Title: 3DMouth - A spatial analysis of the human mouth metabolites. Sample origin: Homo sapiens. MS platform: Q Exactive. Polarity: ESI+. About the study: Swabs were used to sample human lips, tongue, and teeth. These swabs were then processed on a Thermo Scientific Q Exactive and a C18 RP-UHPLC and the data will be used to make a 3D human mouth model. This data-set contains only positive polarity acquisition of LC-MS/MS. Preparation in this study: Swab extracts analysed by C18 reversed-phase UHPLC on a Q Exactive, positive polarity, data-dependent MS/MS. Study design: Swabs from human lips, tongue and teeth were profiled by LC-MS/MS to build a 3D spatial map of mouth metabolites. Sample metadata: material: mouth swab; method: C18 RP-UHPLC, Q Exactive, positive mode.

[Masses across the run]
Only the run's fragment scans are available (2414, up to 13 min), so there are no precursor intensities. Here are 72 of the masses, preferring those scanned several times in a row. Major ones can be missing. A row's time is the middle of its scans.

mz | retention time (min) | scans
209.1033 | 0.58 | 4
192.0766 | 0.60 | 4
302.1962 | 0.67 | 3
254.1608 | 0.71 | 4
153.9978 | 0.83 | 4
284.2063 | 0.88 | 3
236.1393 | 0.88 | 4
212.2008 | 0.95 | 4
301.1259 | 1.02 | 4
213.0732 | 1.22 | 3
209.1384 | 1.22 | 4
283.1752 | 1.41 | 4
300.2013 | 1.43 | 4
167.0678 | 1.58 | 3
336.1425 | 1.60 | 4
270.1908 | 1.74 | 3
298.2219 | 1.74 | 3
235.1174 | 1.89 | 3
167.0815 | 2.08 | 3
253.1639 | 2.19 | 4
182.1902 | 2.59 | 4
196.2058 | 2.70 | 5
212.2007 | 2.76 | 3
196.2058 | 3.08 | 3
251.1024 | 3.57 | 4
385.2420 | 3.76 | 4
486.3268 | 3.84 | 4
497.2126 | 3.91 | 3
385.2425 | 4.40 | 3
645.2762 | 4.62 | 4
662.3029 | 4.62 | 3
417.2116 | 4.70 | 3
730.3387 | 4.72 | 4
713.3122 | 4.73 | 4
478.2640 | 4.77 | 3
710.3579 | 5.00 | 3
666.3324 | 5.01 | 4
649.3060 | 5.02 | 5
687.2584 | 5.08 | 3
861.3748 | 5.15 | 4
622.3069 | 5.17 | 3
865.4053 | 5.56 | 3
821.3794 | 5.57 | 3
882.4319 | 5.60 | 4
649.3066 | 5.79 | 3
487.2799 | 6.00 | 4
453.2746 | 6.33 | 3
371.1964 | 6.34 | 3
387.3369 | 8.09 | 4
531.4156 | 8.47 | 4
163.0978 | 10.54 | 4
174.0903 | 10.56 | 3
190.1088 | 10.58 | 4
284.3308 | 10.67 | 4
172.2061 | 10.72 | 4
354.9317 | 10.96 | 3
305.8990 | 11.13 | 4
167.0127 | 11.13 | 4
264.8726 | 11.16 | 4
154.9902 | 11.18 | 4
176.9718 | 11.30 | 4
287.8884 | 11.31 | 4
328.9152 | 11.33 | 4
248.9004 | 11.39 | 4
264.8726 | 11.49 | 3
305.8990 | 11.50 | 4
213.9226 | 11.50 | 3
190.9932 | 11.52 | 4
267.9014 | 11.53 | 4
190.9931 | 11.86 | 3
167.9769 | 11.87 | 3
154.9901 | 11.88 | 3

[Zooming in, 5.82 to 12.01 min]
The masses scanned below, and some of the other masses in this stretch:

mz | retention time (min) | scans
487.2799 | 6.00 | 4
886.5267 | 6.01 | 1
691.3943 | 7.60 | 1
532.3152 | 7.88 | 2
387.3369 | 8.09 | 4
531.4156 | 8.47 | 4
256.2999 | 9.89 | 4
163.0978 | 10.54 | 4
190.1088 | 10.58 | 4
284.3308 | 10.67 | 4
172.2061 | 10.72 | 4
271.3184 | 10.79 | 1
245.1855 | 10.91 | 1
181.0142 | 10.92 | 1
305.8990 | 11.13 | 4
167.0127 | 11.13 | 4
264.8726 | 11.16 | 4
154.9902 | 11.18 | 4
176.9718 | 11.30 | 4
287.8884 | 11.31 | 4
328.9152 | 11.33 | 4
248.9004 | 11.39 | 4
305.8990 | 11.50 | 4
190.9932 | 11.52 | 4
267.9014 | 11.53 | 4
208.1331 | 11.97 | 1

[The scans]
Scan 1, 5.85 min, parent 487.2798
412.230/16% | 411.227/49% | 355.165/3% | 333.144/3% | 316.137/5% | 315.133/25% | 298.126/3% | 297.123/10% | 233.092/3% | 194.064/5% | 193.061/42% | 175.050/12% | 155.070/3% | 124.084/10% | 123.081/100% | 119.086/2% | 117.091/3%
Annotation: Tentative composition C25H44O7P+. Another ion of the same compound would help confirm this. Estimated probability 0.60.
Fragment ions:
411.227 = C22H36O5P+ loss of C3H8O2
315.133 = C15H24O5P+
297.123 = C15H22O4P+
193.061 = C7H14O4P+
123.081 = C8H11O+

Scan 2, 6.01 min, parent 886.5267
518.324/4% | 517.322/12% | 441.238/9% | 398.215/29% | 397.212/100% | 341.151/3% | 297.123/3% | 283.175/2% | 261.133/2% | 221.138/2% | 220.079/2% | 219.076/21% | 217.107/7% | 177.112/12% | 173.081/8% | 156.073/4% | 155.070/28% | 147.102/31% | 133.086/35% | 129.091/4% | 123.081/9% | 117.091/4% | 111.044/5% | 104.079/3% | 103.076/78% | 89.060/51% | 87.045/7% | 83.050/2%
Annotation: Tentative composition C44H76N3O15+. Estimated probability 0.52.
Fragment ions:
219.076 = C11H11N2O3+
217.107 = C10H17O5+
177.112 = C8H17O4+
173.081 = C8H13O4+
147.102 = C7H15O3+
123.081 = C8H11O+
117.091 = C6H13O2+
111.044 = C6H7O2+
103.076 = C5H11O2+
89.060 = C4H9O2+
87.045 = C4H7O2+

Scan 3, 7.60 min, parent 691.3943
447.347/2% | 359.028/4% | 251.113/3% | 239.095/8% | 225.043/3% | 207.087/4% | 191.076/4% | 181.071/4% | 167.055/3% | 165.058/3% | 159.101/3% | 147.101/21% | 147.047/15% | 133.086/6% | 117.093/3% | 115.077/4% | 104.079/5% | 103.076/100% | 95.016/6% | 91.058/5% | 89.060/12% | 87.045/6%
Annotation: Low-mass fragments fit 89.060 C4H9O2+, 87.045 C4H7O2+.

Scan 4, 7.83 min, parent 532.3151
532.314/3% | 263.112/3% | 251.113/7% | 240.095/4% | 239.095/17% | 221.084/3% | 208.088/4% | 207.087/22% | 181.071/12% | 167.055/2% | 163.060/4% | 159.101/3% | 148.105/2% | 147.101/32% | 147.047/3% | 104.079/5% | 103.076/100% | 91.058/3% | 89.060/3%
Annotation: Candidate ion formulas, none certain: C23H50NO10S+ 0.63. If C23H50NO10S+: fragment formulas: 181.071 C6H13O6+, 147.101 C7H15O3+, 103.076 C5H11O2+.

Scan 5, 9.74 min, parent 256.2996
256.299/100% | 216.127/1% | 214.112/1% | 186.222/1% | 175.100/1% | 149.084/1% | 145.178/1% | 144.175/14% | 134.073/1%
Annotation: The ion is C17H38N+. Estimated probability 0.98. Likely class: Organonitrogen compounds. A better scan would help confirm this.
Fragment ions:
256.299 = C17H38N+ (precursor)
186.222 = C12H28N+ loss of C5H10
144.175 = C9H22N+

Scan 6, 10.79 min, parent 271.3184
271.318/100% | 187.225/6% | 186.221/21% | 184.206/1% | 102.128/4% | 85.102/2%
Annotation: The ion is C18H40N+. What was isolated is the M+1 isotope of that ion. Estimated probability 0.93.

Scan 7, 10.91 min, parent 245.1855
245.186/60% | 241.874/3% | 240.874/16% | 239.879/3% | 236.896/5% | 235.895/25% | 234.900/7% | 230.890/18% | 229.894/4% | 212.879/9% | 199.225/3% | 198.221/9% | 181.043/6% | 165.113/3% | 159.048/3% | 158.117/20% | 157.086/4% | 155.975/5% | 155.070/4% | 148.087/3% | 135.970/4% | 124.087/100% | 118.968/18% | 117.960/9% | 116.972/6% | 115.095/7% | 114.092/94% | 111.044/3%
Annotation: Candidate ion formulas, none certain: C12H25N2O3+ 0.14.

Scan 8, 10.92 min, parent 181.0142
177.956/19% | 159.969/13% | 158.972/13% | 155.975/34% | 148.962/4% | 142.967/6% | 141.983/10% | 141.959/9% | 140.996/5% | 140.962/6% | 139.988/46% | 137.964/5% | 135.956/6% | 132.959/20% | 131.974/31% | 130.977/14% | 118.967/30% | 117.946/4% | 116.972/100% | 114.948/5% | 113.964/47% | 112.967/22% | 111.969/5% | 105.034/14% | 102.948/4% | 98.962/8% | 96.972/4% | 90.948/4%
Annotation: Likely inorganic or metal-containing ion. Estimated probability 0.80.

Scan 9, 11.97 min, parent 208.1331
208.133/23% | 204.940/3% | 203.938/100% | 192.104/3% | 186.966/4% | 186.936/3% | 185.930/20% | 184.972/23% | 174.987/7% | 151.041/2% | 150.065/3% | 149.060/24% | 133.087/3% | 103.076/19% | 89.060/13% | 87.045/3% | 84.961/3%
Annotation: Tentative composition C12H18NO2+. Some main peaks are unassigned, so the spectrum may be mixed.

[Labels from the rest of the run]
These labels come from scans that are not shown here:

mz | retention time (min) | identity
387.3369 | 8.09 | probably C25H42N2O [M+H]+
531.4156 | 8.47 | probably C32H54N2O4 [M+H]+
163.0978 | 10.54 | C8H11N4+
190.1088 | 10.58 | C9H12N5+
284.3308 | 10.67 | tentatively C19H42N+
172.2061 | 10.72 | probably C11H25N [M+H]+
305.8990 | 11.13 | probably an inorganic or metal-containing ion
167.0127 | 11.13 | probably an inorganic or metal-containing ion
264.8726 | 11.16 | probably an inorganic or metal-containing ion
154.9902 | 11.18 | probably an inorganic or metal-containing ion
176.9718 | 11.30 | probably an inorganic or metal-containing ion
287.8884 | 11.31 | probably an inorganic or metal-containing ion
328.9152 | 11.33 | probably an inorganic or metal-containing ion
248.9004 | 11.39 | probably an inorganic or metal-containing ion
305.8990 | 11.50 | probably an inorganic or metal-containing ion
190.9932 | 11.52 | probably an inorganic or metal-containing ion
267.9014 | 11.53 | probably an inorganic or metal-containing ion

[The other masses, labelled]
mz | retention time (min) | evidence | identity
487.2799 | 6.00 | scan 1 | tentatively C25H44O7P+
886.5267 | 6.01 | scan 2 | tentatively C44H76N3O15+
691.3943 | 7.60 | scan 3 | unassigned
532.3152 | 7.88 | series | probably an ethoxylated polymer, one of a series 44.026 Da apart in neutral mass
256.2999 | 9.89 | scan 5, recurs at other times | probably C17H38N+ (perhaps background, or a peak's tail)
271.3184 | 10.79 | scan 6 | perhaps an isotope peak of C18H40N+
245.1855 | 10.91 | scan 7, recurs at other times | unassigned (perhaps background, or a peak's tail)
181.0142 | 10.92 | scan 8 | probably an inorganic or metal-containing ion
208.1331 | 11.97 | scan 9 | tentatively C12H18NO2+ (the spectrum may be mixed)